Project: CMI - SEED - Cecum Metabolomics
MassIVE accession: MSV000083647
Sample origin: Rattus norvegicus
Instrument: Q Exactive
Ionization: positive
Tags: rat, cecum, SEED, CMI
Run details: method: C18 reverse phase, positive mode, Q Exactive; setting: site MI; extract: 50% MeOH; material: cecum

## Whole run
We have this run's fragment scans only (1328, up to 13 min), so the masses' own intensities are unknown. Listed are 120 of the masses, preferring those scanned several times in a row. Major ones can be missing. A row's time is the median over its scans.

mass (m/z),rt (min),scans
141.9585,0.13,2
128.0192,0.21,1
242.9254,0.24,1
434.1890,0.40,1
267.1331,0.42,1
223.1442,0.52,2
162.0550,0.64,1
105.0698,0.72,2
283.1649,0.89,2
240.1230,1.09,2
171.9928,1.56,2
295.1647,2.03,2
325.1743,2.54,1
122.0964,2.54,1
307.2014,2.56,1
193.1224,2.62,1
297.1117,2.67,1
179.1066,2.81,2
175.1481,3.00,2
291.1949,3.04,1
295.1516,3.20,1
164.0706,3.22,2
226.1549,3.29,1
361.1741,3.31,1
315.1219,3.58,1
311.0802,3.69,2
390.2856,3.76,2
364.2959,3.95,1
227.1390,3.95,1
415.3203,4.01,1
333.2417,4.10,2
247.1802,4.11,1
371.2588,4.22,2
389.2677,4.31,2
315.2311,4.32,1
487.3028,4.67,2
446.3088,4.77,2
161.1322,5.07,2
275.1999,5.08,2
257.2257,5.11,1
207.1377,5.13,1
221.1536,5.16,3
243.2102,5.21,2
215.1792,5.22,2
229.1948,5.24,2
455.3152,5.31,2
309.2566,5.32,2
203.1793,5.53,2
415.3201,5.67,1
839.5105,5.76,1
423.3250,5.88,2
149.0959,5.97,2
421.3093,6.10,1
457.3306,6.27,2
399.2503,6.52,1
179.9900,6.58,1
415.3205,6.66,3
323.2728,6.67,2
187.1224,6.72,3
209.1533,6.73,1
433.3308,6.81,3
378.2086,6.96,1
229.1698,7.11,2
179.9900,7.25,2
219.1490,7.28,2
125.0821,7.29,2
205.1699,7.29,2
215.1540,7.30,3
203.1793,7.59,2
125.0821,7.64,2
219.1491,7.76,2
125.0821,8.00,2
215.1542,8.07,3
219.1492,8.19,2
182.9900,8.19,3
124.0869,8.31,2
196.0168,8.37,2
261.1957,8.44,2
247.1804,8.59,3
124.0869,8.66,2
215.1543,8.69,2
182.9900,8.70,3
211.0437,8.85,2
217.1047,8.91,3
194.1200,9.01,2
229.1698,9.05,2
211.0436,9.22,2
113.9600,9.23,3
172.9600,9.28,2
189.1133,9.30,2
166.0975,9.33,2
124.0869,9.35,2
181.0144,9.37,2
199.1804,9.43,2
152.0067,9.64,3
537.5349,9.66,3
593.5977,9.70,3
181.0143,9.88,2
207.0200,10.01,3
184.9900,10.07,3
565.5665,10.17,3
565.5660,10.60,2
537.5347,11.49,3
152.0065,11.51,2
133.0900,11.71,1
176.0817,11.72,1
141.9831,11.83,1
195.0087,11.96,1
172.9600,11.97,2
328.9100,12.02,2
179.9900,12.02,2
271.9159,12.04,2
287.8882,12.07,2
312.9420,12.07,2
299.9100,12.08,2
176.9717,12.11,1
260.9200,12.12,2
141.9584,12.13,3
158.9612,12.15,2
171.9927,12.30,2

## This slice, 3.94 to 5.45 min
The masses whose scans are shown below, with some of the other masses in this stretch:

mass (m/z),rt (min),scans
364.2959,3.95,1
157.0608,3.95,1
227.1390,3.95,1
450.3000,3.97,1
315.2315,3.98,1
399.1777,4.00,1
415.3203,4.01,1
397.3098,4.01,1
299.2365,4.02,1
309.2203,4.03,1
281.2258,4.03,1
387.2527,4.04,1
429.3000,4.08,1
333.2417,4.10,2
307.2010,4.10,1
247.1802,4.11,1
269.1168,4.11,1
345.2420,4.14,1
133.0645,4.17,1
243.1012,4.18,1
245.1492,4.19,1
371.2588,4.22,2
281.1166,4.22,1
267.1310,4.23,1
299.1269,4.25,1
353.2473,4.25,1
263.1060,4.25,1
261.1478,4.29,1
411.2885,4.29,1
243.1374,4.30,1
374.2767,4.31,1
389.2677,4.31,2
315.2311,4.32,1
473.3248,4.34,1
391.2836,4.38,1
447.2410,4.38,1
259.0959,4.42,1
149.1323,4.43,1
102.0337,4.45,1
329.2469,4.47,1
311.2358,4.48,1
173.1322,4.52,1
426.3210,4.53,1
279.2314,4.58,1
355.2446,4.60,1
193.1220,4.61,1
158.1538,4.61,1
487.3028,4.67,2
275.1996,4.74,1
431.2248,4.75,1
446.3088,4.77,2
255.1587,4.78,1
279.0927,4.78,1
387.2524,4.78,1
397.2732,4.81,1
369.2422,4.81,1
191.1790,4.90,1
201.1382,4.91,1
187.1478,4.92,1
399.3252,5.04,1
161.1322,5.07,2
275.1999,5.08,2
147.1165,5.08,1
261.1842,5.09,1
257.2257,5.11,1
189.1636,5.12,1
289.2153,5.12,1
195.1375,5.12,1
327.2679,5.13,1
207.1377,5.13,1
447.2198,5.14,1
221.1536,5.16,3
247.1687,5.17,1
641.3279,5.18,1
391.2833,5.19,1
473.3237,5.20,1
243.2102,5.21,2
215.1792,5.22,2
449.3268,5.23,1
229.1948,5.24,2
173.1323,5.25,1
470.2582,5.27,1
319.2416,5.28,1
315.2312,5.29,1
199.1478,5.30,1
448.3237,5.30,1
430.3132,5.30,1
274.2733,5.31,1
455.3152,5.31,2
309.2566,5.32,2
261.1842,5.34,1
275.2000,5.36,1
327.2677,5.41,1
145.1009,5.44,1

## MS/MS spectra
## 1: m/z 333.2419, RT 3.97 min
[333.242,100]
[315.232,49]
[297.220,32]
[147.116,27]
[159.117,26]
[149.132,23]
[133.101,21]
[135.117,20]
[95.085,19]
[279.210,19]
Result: Likely formula C21H32O3 ([M+H]+, ion C21H33O3+).
Annotated peaks:
m/z 333.242 C21H33O3+ (precursor)
m/z 315.232 C21H31O2+ (H2O lost)
m/z 297.220 C21H29O+ (2 H2O lost)
m/z 279.210 C21H27+ (3 H2O lost)
m/z 159.117 C12H15+ (C9H18O3 lost)
m/z 149.132 C11H17+ (C10H16O3 lost)
m/z 147.116 C11H15+ (C10H18O3 lost)
m/z 135.117 C10H15+ (C11H18O3 lost)
m/z 133.101 C10H13+
m/z 95.085 C7H11+

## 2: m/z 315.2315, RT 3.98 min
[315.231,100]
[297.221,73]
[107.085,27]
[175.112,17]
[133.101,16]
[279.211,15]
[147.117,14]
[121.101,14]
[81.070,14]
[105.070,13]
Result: Ion formula C21H31O2+; adduct and structure open.
Annotated peaks:
m/z 315.231 C21H31O2+ (precursor)
m/z 297.221 C21H29O+ (H2O lost)
m/z 279.211 C21H27+ (2 H2O lost)
m/z 175.112 C12H15O+ (C9H16O lost)
m/z 147.117 C11H15+ (C10H16O2 lost)
m/z 133.101 C10H13+ (C11H18O2 lost)
m/z 121.101 C9H13+ (C12H18O2 lost)
m/z 107.085 C8H11+
m/z 105.070 C8H9+
m/z 81.070 C6H9+

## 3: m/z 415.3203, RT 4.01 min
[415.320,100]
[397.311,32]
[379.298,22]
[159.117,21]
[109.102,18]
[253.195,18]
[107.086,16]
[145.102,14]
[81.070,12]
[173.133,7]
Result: Ion formula C27H43O3+; adduct and structure open. Class: Steroids and steroid derivatives.
Annotated peaks:
m/z 415.320 C27H43O3+ (precursor)
m/z 397.311 C27H41O2+ (H2O lost)
m/z 379.298 C27H39O+ (2 H2O lost)
m/z 253.195 C19H25+ (C8H18O3 lost)
m/z 173.133 C13H17+
m/z 159.117 C12H15+
m/z 145.102 C11H13+
m/z 109.102 C8H13+
m/z 107.086 C8H11+
m/z 81.070 C6H9+

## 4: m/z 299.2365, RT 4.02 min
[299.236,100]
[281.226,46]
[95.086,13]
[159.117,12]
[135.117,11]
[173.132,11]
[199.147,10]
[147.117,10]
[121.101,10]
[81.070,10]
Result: Ion formula C21H31O+; adduct and structure open.
Chance of each structure for C21H32O2 [M+H-H2O]+:
5beta-pregnan-3,20-dione, CC(=O)C1CCC2C3CCC4CC(=O)CCC4(C)C3CCC12C (0.22)
CC(=O)C1CCC2C3CC=C4CCCCC4(C)C3C(O)CC12C (0.07)
CC(=O)C1CCC2C3CCC4CC=CCC4(C)C3CC(O)C12C (in silico) (0.03)
other (0.68)
Annotated peaks:
m/z 299.236 C21H31O+ (precursor)
m/z 281.226 C21H29+ (H2O lost)
m/z 199.147 C15H19+ (C6H12O lost)
m/z 173.132 C13H17+ (C8H14O lost)
m/z 159.117 C12H15+ (C9H16O lost)
m/z 147.117 C11H15+ (C10H16O lost)
m/z 135.117 C10H15+ (C11H16O lost)
m/z 121.101 C9H13+ (C12H18O lost)
m/z 95.086 C7H11+
m/z 81.070 C6H9+

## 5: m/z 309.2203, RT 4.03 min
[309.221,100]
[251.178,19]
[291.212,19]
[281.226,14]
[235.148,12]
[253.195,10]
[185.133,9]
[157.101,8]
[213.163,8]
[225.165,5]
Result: Ion formula C22H29O+; adduct and structure open.
Annotated peaks:
m/z 309.221 C22H29O+ (precursor)
m/z 281.226 C21H29+ (CO lost)
m/z 253.195 C19H25+ (C3H4O lost)
m/z 251.178 C19H23+ (C3H6O lost)
m/z 235.148 C18H19+ (C4H10O lost)
m/z 213.163 C16H21+ (C6H8O lost)
m/z 185.133 C14H17+ (C8H12O lost)
m/z 157.101 C12H13+ (C10H16O lost)

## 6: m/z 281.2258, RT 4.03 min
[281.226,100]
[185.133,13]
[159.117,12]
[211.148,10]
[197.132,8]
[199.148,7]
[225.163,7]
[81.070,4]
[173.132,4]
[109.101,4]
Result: Ion formula C21H29+; adduct and structure open.
Annotated peaks:
m/z 281.226 C21H29+ (precursor)
m/z 225.163 C17H21+ (C4H8 lost)
m/z 211.148 C16H19+ (C5H10 lost)
m/z 199.148 C15H19+ (C6H10 lost)
m/z 197.132 C15H17+ (C6H12 lost)
m/z 185.133 C14H17+ (C7H12 lost)
m/z 173.132 C13H17+ (C8H12 lost)
m/z 159.117 C12H15+ (C9H14 lost)
m/z 109.101 C8H13+ (C13H16 lost)
m/z 81.070 C6H9+

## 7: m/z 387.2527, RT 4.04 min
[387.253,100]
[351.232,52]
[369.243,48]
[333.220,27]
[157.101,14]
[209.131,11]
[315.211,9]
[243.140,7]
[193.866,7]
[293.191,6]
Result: Ion formula C24H35O4+; adduct and structure open.
Annotated peaks:
m/z 387.253 C24H35O4+ (precursor)
m/z 369.243 C24H33O3+ (H2O lost)
m/z 351.232 C24H31O2+ (2 H2O lost)
m/z 333.220 C24H29O+ (3 H2O lost)
m/z 315.211 C24H27+
m/z 157.101 C12H13+

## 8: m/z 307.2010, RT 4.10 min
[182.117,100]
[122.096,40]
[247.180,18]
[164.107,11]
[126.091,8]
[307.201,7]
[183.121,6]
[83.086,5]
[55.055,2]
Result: Tentative composition C17H27N2O3+.
Annotated peaks:
m/z 307.201 C17H27N2O3+ (precursor)
m/z 247.180 C15H23N2O+ (C2H4O2 lost)
m/z 182.117 C10H16NO2+ (C7H11NO lost)
m/z 164.107 C10H14NO+ (C7H13NO2 lost)
m/z 126.091 C7H12NO+ (C10H15NO2 lost)
m/z 122.096 C8H12N+ (C9H15NO3 lost)
m/z 83.086 C6H11+

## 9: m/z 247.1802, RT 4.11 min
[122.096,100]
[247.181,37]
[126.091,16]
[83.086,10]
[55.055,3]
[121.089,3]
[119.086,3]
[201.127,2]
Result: Ion formula C15H23N2O+; adduct and structure open.
Annotated peaks:
m/z 247.181 C15H23N2O+ (precursor)
m/z 126.091 C7H12NO+ (C8H11N lost)
m/z 122.096 C8H12N+ (C7H11NO lost)
m/z 83.086 C6H11+ (C9H12N2O lost)

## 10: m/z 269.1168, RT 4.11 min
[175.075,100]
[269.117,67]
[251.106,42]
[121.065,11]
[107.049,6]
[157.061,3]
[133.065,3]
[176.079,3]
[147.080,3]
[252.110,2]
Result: Ion formula C17H17O3+; adduct and structure open.
Annotated peaks:
m/z 269.117 C17H17O3+ (precursor)
m/z 251.106 C17H15O2+ (H2O lost)
m/z 175.075 C11H11O2+ (C6H6O lost)
m/z 121.065 C8H9O+ (C9H8O2 lost)
m/z 107.049 C7H7O+ (C10H10O2 lost)

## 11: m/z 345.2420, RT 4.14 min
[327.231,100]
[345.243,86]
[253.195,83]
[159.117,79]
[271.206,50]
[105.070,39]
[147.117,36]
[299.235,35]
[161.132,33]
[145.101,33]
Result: Level 3: related to the [M+H-H2O]+ ion of a known compound, CC1(C(=O)O)CCCC2(C)C1CCC13CC(CCC21)C1(CO)OC31, with +C2H4 (+28.0313 Da). Ion formula C22H33O3+. The formula is firmer than the structure.
Annotated peaks:
m/z 345.243 C22H33O3+ (precursor)
m/z 327.231 C22H31O2+ (H2O lost)
m/z 271.206 C19H27O+ (C3H6O2 lost)
m/z 253.195 C19H25+ (C3H8O3 lost)
m/z 161.132 C12H17+ (C10H16O3 lost)
m/z 159.117 C12H15+ (C10H18O3 lost)
m/z 147.117 C11H15+ (C11H18O3 lost)
m/z 145.101 C11H13+
m/z 105.070 C8H9+

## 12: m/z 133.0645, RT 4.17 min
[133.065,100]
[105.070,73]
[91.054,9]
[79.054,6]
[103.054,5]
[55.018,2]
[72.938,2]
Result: Ion formula C9H9O+; adduct and structure open.
Annotated peaks:
m/z 133.065 C9H9O+ (precursor)
m/z 105.070 C8H9+ (CO lost)
m/z 103.054 C8H7+ (CH2O lost)
m/z 91.054 C7H7+ (C2H2O lost)
m/z 79.054 C6H7+ (C3H2O lost)

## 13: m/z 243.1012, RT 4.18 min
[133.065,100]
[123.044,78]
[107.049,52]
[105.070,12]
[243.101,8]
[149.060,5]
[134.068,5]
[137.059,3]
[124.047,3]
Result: Putatively Equol (C15H14O3, [M+H]+): Oc1ccc(C2COc3cc(O)ccc3C2)cc1.
Annotated peaks:
m/z 243.101 C15H15O3+ (precursor)
m/z 149.060 C9H9O2+ (C6H6O lost)
m/z 137.059 C8H9O2+ (C7H6O lost)
m/z 133.065 C9H9O+ (C6H6O2 lost)
m/z 123.044 C7H7O2+ (C8H8O lost)
m/z 107.049 C7H7O+ hydroxybenzyl
m/z 105.070 C8H9+ (C7H6O3 lost)

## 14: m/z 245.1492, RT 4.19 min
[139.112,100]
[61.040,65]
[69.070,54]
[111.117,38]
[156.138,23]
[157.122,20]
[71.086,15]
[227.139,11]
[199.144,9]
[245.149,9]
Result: [M+H]+ of C11H20N2O4; best candidate, uncertain: 2-(carbamoylcarbamoyl)-2-ethyl-3-methylhexanoic acid, CCCC(C)C(CC)(C(=O)O)C(=O)NC(N)=O.
Chance of each structure for C11H20N2O4 [M+H]+:
2-(carbamoylcarbamoyl)-2-ethyl-3-methylhexanoic acid, CCCC(C)C(CC)(C(=O)O)C(=O)NC(N)=O (0.67)
other (0.33)
Annotated peaks:
m/z 245.149 C11H21N2O4+ (precursor)
m/z 227.139 C11H19N2O3+ (H2O lost)
m/z 199.144 C10H19N2O2+ (CH2O2 lost)
m/z 157.122 C9H17O2+ (C2H4N2O2 lost)
m/z 156.138 C9H18NO+ (C2H3NO3 lost)
m/z 139.112 C9H15O+ (C2H6N2O3 lost)
m/z 111.117 C8H15+ (C3H6N2O4 lost)
m/z 71.086 C5H11+ (C6H10N2O4 lost)
m/z 69.070 C5H9+ (C6H12N2O4 lost)

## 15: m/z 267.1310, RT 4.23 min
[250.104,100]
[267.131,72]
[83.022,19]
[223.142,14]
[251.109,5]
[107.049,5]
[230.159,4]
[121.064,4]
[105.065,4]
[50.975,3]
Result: Comes out with scan 14, and together they fit one molecule, C11H20N2O4, as [M+H]+ there and [M+Na]+ here. That would make the ion C11H20N2NaO4+.
Chance of each structure for C11H20N2O4 [M+Na]+:
2-(carbamoylcarbamoyl)-2-ethyl-3-methylhexanoic acid, CCCC(C)C(CC)(C(=O)O)C(=O)NC(N)=O (0.25)
other (0.75)
Annotated peaks:
m/z 267.131 C11H20N2NaO4+ (precursor)
m/z 250.104 C11H17NNaO4+ (NH3 lost)
m/z 223.142 C10H20N2NaO2+ (CO2 lost)
m/z 107.049 C7H7O+

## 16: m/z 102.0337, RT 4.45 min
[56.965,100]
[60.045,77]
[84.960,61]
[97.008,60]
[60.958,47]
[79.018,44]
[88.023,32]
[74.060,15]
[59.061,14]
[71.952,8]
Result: No formula scored well. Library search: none.

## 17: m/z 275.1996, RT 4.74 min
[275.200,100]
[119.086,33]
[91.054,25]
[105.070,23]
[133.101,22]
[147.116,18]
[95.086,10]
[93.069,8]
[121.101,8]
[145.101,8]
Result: Ion formula C18H27O2+; adduct and structure open.
Annotated peaks:
m/z 275.200 C18H27O2+ (precursor)
m/z 147.116 C11H15+ (C7H12O2 lost)
m/z 145.101 C11H13+ (C7H14O2 lost)
m/z 133.101 C10H13+ (C8H14O2 lost)
m/z 121.101 C9H13+ (C9H14O2 lost)
m/z 119.086 C9H11+ (C9H16O2 lost)
m/z 105.070 C8H9+ (C10H18O2 lost)
m/z 95.086 C7H11+ (C11H16O2 lost)
m/z 93.069 C7H9+ (C11H18O2 lost)
m/z 91.054 C7H7+ (C11H20O2 lost)

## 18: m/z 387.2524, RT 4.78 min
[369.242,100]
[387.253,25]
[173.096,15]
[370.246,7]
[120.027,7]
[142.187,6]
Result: Likely formula C24H34O4 ([M+H]+, ion C24H35O4+).
Annotated peaks:
m/z 387.253 C24H35O4+ (precursor)
m/z 369.242 C24H33O3+ (H2O lost)
m/z 173.096 C12H13O+

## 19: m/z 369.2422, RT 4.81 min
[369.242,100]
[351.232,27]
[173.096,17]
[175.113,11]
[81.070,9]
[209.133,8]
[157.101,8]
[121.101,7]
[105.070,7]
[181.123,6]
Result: Ion formula C24H33O3+; adduct and structure open.
Chance of each structure for C24H32O3 [M+H]+:
CCC1CC2=CC(=O)CCC2C2CCC3(C)C(C4CC4C34CCC(=O)O4)C12 (0.29)
CCC1CC2=C(CCC(=O)C2)C2CCC3(C)C(C4CC4C34CCC(=O)O4)C12 (0.07)
CC1C2=CC(=O)CCC2C2CCC3(C)C(C4CC4C34CCC(=O)O4)C2C1C (0.06)
other (0.58)
Annotated peaks:
m/z 369.242 C24H33O3+ (precursor)
m/z 351.232 C24H31O2+ (H2O lost)
m/z 209.133 C16H17+ (C8H16O3 lost)
m/z 181.123 C11H17O2+ (C13H16O lost)
m/z 173.096 C12H13O+ (C12H20O2 lost)
m/z 157.101 C12H13+
m/z 121.101 C9H13+
m/z 105.070 C8H9+
m/z 81.070 C6H9+

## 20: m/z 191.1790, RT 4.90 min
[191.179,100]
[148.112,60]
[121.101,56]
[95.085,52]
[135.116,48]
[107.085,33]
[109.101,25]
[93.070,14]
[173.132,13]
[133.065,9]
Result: Ion formula C14H23+; adduct and structure open.
Annotated peaks:
m/z 191.179 C14H23+ (precursor)
m/z 135.116 C10H15+ (C4H8 lost)
m/z 121.101 C9H13+ (C5H10 lost)
m/z 109.101 C8H13+ (C6H10 lost)
m/z 107.085 C8H11+ (C6H12 lost)
m/z 95.085 C7H11+ (C7H12 lost)
m/z 93.070 C7H9+ (C7H14 lost)

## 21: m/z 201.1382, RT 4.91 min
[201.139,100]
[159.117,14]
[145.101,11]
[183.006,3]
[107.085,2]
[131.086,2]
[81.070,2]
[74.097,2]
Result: Likely formula C13H16N2 ([M+H]+, ion C13H17N2+).
Annotated peaks:
m/z 201.139 C13H17N2+ (precursor)
m/z 159.117 C12H15+ (CH2N2 lost)
m/z 145.101 C11H13+ (C2H4N2 lost)
m/z 131.086 C10H11+ (C3H6N2 lost)
m/z 107.085 C8H11+ (C5H6N2 lost)
m/z 81.070 C6H9+ (C7H8N2 lost)
m/z 74.097 C4H12N+ (C9H5N lost)

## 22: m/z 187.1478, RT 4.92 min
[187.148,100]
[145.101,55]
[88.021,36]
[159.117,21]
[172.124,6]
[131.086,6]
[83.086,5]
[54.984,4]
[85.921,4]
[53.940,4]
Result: Ion formula C14H19+; adduct and structure open.
Annotated peaks:
m/z 187.148 C14H19+ (precursor)
m/z 172.124 C13H16+•
m/z 159.117 C12H15+ (C2H4 lost)
m/z 145.101 C11H13+ (C3H6 lost)
m/z 131.086 C10H11+ (C4H8 lost)
m/z 83.086 C6H11+ (C8H8 lost)

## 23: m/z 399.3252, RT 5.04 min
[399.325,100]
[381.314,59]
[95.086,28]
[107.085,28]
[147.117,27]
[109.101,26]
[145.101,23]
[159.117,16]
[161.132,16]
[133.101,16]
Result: Ion formula C27H43O2+; adduct and structure open. Class: Steroids and steroid derivatives.
Annotated peaks:
m/z 399.325 C27H43O2+ (precursor)
m/z 381.314 C27H41O+ (H2O lost)
m/z 161.132 C12H17+
m/z 159.117 C12H15+
m/z 147.117 C11H15+
m/z 145.101 C11H13+
m/z 133.101 C10H13+
m/z 109.101 C8H13+
m/z 107.085 C8H11+
m/z 95.086 C7H11+

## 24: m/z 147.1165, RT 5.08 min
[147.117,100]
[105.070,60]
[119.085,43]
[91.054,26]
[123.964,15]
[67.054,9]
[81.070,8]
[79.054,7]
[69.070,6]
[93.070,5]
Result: Ion formula C11H15+; adduct and structure open.
Annotated peaks:
m/z 147.117 C11H15+ (precursor)
m/z 119.085 C9H11+ (C2H4 lost)
m/z 105.070 C8H9+ (C3H6 lost)
m/z 93.070 C7H9+ (C4H6 lost)
m/z 91.054 C7H7+ (C4H8 lost)
m/z 81.070 C6H9+ (C5H6 lost)
m/z 79.054 C6H7+ (C5H8 lost)
m/z 69.070 C5H9+ (C6H6 lost)
m/z 67.054 C5H7+ (C6H8 lost)

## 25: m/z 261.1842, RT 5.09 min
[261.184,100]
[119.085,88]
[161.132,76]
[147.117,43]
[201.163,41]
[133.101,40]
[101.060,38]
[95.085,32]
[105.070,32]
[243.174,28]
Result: Ion formula C17H25O2+; adduct and structure open.
Annotated peaks:
m/z 261.184 C17H25O2+ (precursor)
m/z 243.174 C17H23O+ (H2O lost)
m/z 201.163 C15H21+ (C2H4O2 lost)
m/z 161.132 C12H17+ (C5H8O2 lost)
m/z 147.117 C11H15+ (C6H10O2 lost)
m/z 133.101 C10H13+ (C7H12O2 lost)
m/z 119.085 C9H11+ (C8H14O2 lost)
m/z 105.070 C8H9+ (C9H16O2 lost)
m/z 101.060 C5H9O2+ (C12H16 lost)
m/z 95.085 C7H11+ (C10H14O2 lost)

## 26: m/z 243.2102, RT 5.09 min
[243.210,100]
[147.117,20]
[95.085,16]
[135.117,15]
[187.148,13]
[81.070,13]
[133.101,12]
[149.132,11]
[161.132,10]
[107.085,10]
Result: Ion formula C18H27+; adduct and structure open.
Annotated peaks:
m/z 243.210 C18H27+ (precursor)
m/z 187.148 C14H19+ (C4H8 lost)
m/z 161.132 C12H17+ (C6H10 lost)
m/z 149.132 C11H17+ (C7H10 lost)
m/z 147.117 C11H15+ (C7H12 lost)
m/z 135.117 C10H15+ (C8H12 lost)
m/z 133.101 C10H13+ (C8H14 lost)
m/z 107.085 C8H11+ (C10H16 lost)
m/z 95.085 C7H11+ (C11H16 lost)
m/z 81.070 C6H9+ (C12H18 lost)

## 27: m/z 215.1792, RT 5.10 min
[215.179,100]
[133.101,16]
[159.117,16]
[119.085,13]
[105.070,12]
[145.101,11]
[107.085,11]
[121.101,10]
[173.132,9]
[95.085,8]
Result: Ion formula C16H23+; adduct and structure open.
Annotated peaks:
m/z 215.179 C16H23+ (precursor)
m/z 173.132 C13H17+ (C3H6 lost)
m/z 159.117 C12H15+ (C4H8 lost)
m/z 145.101 C11H13+ (C5H10 lost)
m/z 133.101 C10H13+ (C6H10 lost)
m/z 121.101 C9H13+ (C7H10 lost)
m/z 119.085 C9H11+ (C7H12 lost)
m/z 107.085 C8H11+ (C8H12 lost)
m/z 105.070 C8H9+ (C8H14 lost)
m/z 95.085 C7H11+ (C9H12 lost)

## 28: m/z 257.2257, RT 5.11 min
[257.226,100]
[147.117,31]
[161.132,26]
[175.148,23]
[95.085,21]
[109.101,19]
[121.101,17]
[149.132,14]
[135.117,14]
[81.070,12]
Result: Ion formula C19H29+; adduct and structure open.
Chance of each structure:
Androstane-3,17-diol, CC12CCC3C(CCC4CC(O)CCC43C)C1CCC2O as [M+H-2H2O]+ (0.17)
CC12CCCC1C1CC=C3CC(O)CCC3(C)C1CC2 as [M+H-H2O]+ (0.09)
CC12CCCC=C1CCC1C2CCC2(C)C(O)CCC12 as [M+H-H2O]+ (0.09)
other (0.65)
Annotated peaks:
m/z 257.226 C19H29+ (precursor)
m/z 175.148 C13H19+ (C6H10 lost)
m/z 161.132 C12H17+ (C7H12 lost)
m/z 149.132 C11H17+ (C8H12 lost)
m/z 147.117 C11H15+ (C8H14 lost)
m/z 135.117 C10H15+ (C9H14 lost)
m/z 121.101 C9H13+ (C10H16 lost)
m/z 109.101 C8H13+ (C11H16 lost)
m/z 95.085 C7H11+ (C12H18 lost)
m/z 81.070 C6H9+ (C13H20 lost)

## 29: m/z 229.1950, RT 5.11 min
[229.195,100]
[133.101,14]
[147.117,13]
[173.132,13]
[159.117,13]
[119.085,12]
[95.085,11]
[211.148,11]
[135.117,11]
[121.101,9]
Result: Ion formula C17H25+; adduct and structure open.
Annotated peaks:
m/z 229.195 C17H25+ (precursor)
m/z 173.132 C13H17+ (C4H8 lost)
m/z 159.117 C12H15+ (C5H10 lost)
m/z 147.117 C11H15+ (C6H10 lost)
m/z 135.117 C10H15+ (C7H10 lost)
m/z 133.101 C10H13+ (C7H12 lost)
m/z 121.101 C9H13+ (C8H12 lost)
m/z 119.085 C9H11+ (C8H14 lost)
m/z 95.085 C7H11+ (C10H14 lost)

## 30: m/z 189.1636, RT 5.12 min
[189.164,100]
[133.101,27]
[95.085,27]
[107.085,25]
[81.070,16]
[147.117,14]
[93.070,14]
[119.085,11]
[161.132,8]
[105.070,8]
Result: Ion formula C14H21+; adduct and structure open.
Annotated peaks:
m/z 189.164 C14H21+ (precursor)
m/z 161.132 C12H17+ (C2H4 lost)
m/z 147.117 C11H15+ (C3H6 lost)
m/z 133.101 C10H13+ (C4H8 lost)
m/z 119.085 C9H11+ (C5H10 lost)
m/z 107.085 C8H11+ (C6H10 lost)
m/z 105.070 C8H9+ (C6H12 lost)
m/z 95.085 C7H11+ (C7H10 lost)
m/z 93.070 C7H9+ (C7H12 lost)
m/z 81.070 C6H9+ (C8H12 lost)

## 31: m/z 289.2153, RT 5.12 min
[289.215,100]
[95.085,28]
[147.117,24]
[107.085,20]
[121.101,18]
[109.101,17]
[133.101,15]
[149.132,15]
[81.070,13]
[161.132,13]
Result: Ion formula C19H29O2+; adduct and structure open.
Annotated peaks:
m/z 289.215 C19H29O2+ (precursor)
m/z 161.132 C12H17+ (C7H12O2 lost)
m/z 149.132 C11H17+ (C8H12O2 lost)
m/z 147.117 C11H15+ (C8H14O2 lost)
m/z 133.101 C10H13+ (C9H16O2 lost)
m/z 121.101 C9H13+ (C10H16O2 lost)
m/z 109.101 C8H13+ (C11H16O2 lost)
m/z 107.085 C8H11+ (C11H18O2 lost)
m/z 95.085 C7H11+ (C12H18O2 lost)
m/z 81.070 C6H9+

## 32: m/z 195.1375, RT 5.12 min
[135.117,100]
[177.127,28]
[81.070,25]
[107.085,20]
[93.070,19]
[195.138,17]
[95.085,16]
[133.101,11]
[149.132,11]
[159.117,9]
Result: Ion formula C12H19O2+; adduct and structure open.
Annotated peaks:
m/z 195.138 C12H19O2+ (precursor)
m/z 177.127 C12H17O+ (H2O lost)
m/z 159.117 C12H15+ (2 H2O lost)
m/z 149.132 C11H17+ (CH2O2 lost)
m/z 135.117 C10H15+ (C2H4O2 lost)
m/z 133.101 C10H13+ (C2H6O2 lost)
m/z 107.085 C8H11+ (C4H8O2 lost)
m/z 95.085 C7H11+ (C5H8O2 lost)
m/z 93.070 C7H9+ (C5H10O2 lost)
m/z 81.070 C6H9+ (C6H10O2 lost)

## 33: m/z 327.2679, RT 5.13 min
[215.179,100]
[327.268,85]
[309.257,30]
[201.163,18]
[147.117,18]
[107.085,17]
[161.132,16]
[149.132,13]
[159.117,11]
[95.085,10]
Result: Ion formula C23H35O+; adduct and structure open.
Annotated peaks:
m/z 327.268 C23H35O+ (precursor)
m/z 309.257 C23H33+ (H2O lost)
m/z 215.179 C16H23+ (C7H12O lost)
m/z 201.163 C15H21+ (C8H14O lost)
m/z 161.132 C12H17+ (C11H18O lost)
m/z 159.117 C12H15+ (C11H20O lost)
m/z 149.132 C11H17+ (C12H18O lost)
m/z 147.117 C11H15+ (C12H20O lost)
m/z 107.085 C8H11+
m/z 95.085 C7H11+

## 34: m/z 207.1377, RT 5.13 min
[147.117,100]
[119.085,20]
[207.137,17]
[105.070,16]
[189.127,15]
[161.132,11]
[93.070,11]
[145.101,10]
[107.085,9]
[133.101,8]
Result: Ion formula C13H19O2+; adduct and structure open.
Annotated peaks:
m/z 207.137 C13H19O2+ (precursor)
m/z 189.127 C13H17O+ (H2O lost)
m/z 161.132 C12H17+ (CH2O2 lost)
m/z 147.117 C11H15+ (C2H4O2 lost)
m/z 145.101 C11H13+ (C2H6O2 lost)
m/z 133.101 C10H13+ (C3H6O2 lost)
m/z 119.085 C9H11+ (C4H8O2 lost)
m/z 107.085 C8H11+ (C5H8O2 lost)
m/z 105.070 C8H9+ (C5H10O2 lost)
m/z 93.070 C7H9+ (C6H10O2 lost)

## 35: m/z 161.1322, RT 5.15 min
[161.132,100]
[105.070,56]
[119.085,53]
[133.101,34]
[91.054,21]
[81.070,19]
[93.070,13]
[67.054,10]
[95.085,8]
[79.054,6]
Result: Ion formula C12H17+; adduct and structure open.
Annotated peaks:
m/z 161.132 C12H17+ (precursor)
m/z 133.101 C10H13+ (C2H4 lost)
m/z 119.085 C9H11+ (C3H6 lost)
m/z 105.070 C8H9+ (C4H8 lost)
m/z 95.085 C7H11+ (C5H6 lost)
m/z 93.070 C7H9+ (C5H8 lost)
m/z 91.054 C7H7+ (C5H10 lost)
m/z 81.070 C6H9+ (C6H8 lost)
m/z 79.054 C6H7+ (C6H10 lost)
m/z 67.054 C5H7+ (C7H10 lost)

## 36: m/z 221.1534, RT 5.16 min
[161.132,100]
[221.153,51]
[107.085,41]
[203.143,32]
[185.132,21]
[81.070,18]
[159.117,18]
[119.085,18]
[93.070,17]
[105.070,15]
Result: Ion formula C14H21O2+; adduct and structure open.
Annotated peaks:
m/z 221.153 C14H21O2+ (precursor)
m/z 203.143 C14H19O+ (H2O lost)
m/z 185.132 C14H17+ (2 H2O lost)
m/z 161.132 C12H17+ (C2H4O2 lost)
m/z 159.117 C12H15+ (C2H6O2 lost)
m/z 119.085 C9H11+ (C5H10O2 lost)
m/z 107.085 C8H11+ (C6H10O2 lost)
m/z 105.070 C8H9+ (C6H12O2 lost)
m/z 93.070 C7H9+ (C7H12O2 lost)
m/z 81.070 C6H9+ (C8H12O2 lost)

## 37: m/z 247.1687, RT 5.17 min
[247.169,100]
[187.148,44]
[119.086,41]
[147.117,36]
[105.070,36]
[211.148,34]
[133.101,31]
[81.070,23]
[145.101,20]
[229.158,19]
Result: Ion formula C16H23O2+; adduct and structure open.
Annotated peaks:
m/z 247.169 C16H23O2+ (precursor)
m/z 229.158 C16H21O+ (H2O lost)
m/z 211.148 C16H19+ (2 H2O lost)
m/z 187.148 C14H19+ (C2H4O2 lost)
m/z 147.117 C11H15+ (C5H8O2 lost)
m/z 145.101 C11H13+ (C5H10O2 lost)
m/z 133.101 C10H13+ (C6H10O2 lost)
m/z 119.086 C9H11+ (C7H12O2 lost)
m/z 105.070 C8H9+ (C8H14O2 lost)
m/z 81.070 C6H9+ (C10H14O2 lost)

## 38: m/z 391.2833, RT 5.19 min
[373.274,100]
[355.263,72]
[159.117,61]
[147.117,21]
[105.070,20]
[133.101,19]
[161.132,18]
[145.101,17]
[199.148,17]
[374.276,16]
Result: Likely formula C24H38O4 ([M+H]+, ion C24H39O4+).
Chance of each structure for C24H38O4 [M+H]+:
CC(CCC(=O)O)C1CCC2C3CC(=O)C4CC(O)CCC4(C)C3CCC12C (0.09)
3beta,7beta-Dihydroxychol-5-en-24-oic Acid, CC(CCC(=O)O)C1CCC2C3C(O)C=C4CC(O)CCC4(C)C3CCC12C (0.05)
other (0.86)
Annotated peaks:
m/z 373.274 C24H37O3+ (H2O lost)
m/z 355.263 C24H35O2+ (2 H2O lost)
m/z 199.148 C15H19+ (C9H20O4 lost)
m/z 161.132 C12H17+
m/z 159.117 C12H15+
m/z 147.117 C11H15+
m/z 145.101 C11H13+
m/z 133.101 C10H13+
m/z 105.070 C8H9+

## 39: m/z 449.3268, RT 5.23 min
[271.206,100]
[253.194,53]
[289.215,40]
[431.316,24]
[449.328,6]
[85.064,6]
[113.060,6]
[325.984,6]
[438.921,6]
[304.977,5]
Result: Likely formula C27H44O5 ([M+H]+, ion C27H45O5+). This scan alone may not settle the call.
Annotated peaks:
m/z 449.328 C27H45O5+ (precursor)
m/z 431.316 C27H43O4+ (H2O lost)
m/z 289.215 C19H29O2+ (C8H16O3 lost)
m/z 271.206 C19H27O+ (C8H18O4 lost)
m/z 113.060 C6H9O2+
m/z 85.064 C5H9O+

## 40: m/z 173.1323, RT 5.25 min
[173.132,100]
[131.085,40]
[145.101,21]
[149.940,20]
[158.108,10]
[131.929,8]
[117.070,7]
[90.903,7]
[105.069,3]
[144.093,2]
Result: Ion formula C13H17+; adduct and structure open.
Chance of each structure for C13H18O [M+H-H2O]+:
4,6,7-trimethyl-1,2,3,4-tetrahydronaphthalen-1-ol, Cc1cc2c(cc1C)C(O)CCC2C (0.10)
2,2,4,7-tetramethyl-1,3-dihydroinden-1-ol, Cc1ccc(C)c2c1CC(C)(C)C2O (0.04)
other (0.86)
Annotated peaks:
m/z 173.132 C13H17+ (precursor)
m/z 158.108 C12H14+•
m/z 145.101 C11H13+ (C2H4 lost)
m/z 131.085 C10H11+ (C3H6 lost)
m/z 117.070 C9H9+ (C4H8 lost)
m/z 105.069 C8H9+ (C5H8 lost)

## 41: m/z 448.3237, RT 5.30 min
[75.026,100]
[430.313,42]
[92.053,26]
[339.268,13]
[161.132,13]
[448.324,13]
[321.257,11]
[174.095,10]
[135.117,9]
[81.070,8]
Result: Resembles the [M+H-H2O]+ spectrum of Met-HDCA (CSCCC(NC(=O)CCC(C)C1CCC2C3CC(O)C4CC(O)CCC4(C)C3CCC12C)C(=O)O, m/z 506.3299); the precursor differs by -C2H2O2. Ion formula C27H46NO2S+. The scaffold is a hypothesis.
Annotated peaks:
m/z 448.324 C27H46NO2S+ (precursor)
m/z 430.313 C27H44NOS+ (H2O lost)
m/z 339.268 C24H35O+
m/z 321.257 C24H33+
m/z 174.095 C8H16NOS+
m/z 161.132 C12H17+
m/z 135.117 C10H15+
m/z 92.053 C3H10NS+
m/z 81.070 C6H9+
m/z 75.026 C3H7S+

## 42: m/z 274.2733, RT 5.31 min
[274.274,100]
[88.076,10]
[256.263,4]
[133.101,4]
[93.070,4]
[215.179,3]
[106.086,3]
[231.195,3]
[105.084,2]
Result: Likely formula C16H35NO2 ([M+H]+, ion C16H36NO2+).
Chance of each structure:
Lauryldiethanolamine, CCCCCCCCCCCCN(CCO)CCO as [M+H]+ (0.47)
Palmitic acid, CCCCCCCCCCCCCCCC(=O)O as [M+NH4]+ (0.09)
other (0.44)
Annotated peaks:
m/z 274.274 C16H36NO2+ (precursor)
m/z 256.263 C16H34NO+ (H2O lost)
m/z 106.086 C4H12NO2+ (C12H24 lost)
m/z 93.070 C7H9+
m/z 88.076 C4H10NO+ (C12H26O lost)

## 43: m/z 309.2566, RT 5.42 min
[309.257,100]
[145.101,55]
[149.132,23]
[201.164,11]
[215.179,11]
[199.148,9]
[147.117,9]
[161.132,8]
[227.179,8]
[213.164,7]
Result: Ion formula C23H33+; adduct and structure open. Possibly formed in the source.
Annotated peaks:
m/z 309.257 C23H33+ (precursor)
m/z 227.179 C17H23+ (C6H10 lost)
m/z 215.179 C16H23+ (C7H10 lost)
m/z 213.164 C16H21+ (C7H12 lost)
m/z 201.164 C15H21+ (C8H12 lost)
m/z 199.148 C15H19+ (C8H14 lost)
m/z 161.132 C12H17+ (C11H16 lost)
m/z 149.132 C11H17+ (C12H16 lost)
m/z 147.117 C11H15+ (C12H18 lost)
m/z 145.101 C11H13+ (C12H20 lost)

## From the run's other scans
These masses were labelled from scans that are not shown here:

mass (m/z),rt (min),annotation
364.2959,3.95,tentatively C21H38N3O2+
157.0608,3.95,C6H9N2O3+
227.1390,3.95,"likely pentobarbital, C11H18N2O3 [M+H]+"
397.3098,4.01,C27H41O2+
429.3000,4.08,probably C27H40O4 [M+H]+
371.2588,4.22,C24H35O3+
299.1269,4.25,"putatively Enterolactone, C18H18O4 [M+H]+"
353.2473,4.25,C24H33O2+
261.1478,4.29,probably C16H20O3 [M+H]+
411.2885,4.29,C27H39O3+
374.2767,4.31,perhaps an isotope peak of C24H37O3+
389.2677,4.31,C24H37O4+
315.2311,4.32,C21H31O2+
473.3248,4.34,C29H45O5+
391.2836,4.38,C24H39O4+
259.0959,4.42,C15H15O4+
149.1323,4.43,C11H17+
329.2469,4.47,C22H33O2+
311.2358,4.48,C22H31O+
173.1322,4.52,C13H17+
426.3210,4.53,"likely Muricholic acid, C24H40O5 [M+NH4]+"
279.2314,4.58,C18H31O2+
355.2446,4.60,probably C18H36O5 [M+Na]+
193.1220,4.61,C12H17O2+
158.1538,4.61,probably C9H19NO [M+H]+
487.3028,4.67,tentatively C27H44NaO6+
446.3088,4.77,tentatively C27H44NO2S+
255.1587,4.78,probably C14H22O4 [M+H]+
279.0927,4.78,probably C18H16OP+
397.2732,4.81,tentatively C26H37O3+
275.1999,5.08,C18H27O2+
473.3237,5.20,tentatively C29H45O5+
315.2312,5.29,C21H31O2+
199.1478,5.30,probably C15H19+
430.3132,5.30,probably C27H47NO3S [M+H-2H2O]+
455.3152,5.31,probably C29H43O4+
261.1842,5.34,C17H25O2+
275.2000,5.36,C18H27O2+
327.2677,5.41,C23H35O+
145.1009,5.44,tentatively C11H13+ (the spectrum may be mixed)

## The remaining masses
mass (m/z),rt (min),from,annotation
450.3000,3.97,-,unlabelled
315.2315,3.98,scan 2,C21H31O2+
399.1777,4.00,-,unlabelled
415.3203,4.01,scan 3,C27H43O3+
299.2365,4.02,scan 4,C21H31O+
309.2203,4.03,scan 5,C22H29O+
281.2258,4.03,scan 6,C21H29+
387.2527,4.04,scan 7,C24H35O4+
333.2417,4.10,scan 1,probably C21H32O3 [M+H]+
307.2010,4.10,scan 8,tentatively C17H27N2O3+
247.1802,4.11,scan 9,C15H23N2O+
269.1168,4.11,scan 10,C17H17O3+
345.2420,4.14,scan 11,C22H33O3+
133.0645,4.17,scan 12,C9H9O+
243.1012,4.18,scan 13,"putatively Equol, C15H14O3 [M+H]+"
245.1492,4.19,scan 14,"tentatively 2-(carbamoylcarbamoyl)-2-ethyl-3-methylhexanoic acid, C11H20N2O4 [M+H]+"
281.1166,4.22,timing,probably [M+H-H2O]+ of the molecule that gives 299.1269 (putatively Enterolactone)
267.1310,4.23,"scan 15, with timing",probably [M+Na]+ of the molecule that gives 245.1492 (C11H20N2O4)
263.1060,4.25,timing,probably [M+H-2H2O]+ of the molecule that gives 299.1269 (putatively Enterolactone)
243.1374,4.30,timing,probably [M+H-H2O]+ of the molecule that gives 261.1478 (C16H20O3)
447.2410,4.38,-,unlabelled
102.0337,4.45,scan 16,unlabelled
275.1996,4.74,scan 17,C18H27O2+
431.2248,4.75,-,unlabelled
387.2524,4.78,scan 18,probably C24H34O4 [M+H]+
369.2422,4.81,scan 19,C24H33O3+
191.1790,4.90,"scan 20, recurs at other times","C14H23+ (perhaps background, or a peak's tail)"
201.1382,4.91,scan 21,probably C13H16N2 [M+H]+
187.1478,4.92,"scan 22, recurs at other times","C14H19+ (perhaps background, or a peak's tail)"
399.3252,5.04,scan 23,C27H43O2+
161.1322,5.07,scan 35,C12H17+
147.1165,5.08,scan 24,C11H15+
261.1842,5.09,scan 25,C17H25O2+
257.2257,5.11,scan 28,C19H29+
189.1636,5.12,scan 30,C14H21+
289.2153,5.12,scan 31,C19H29O2+
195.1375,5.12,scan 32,C12H19O2+
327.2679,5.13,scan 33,C23H35O+
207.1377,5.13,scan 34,C13H19O2+
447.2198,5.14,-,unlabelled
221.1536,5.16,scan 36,C14H21O2+
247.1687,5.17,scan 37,C16H23O2+
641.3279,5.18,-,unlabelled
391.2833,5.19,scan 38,probably C24H38O4 [M+H]+
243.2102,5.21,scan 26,C18H27+
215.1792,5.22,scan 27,C16H23+
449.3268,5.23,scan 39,probably C27H44O5 [M+H]+
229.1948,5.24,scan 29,C17H25+
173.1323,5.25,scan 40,C13H17+
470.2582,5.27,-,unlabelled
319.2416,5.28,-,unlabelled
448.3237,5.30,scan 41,C27H46NO2S+
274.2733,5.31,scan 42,probably C16H35NO2 [M+H]+
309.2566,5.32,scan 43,probably C23H33+

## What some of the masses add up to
- At 4.19 min, 2 masses probably come from one molecule, tentatively 2-(carbamoylcarbamoyl)-2-ethyl-3-methylhexanoic acid (C11H20N2O4): 245.1492 [M+H]+ and 267.1310 [M+Na]+.
- At 4.25 min, 3 masses probably come from one molecule, putatively Enterolactone (C18H18O4): 299.1269 [M+H]+, 281.1166 [M+H-H2O]+ and 263.1060 [M+H-2H2O]+.
- At 4.29 min, 2 masses probably come from one molecule, C16H20O3: 261.1478 [M+H]+ and 243.1374 [M+H-H2O]+.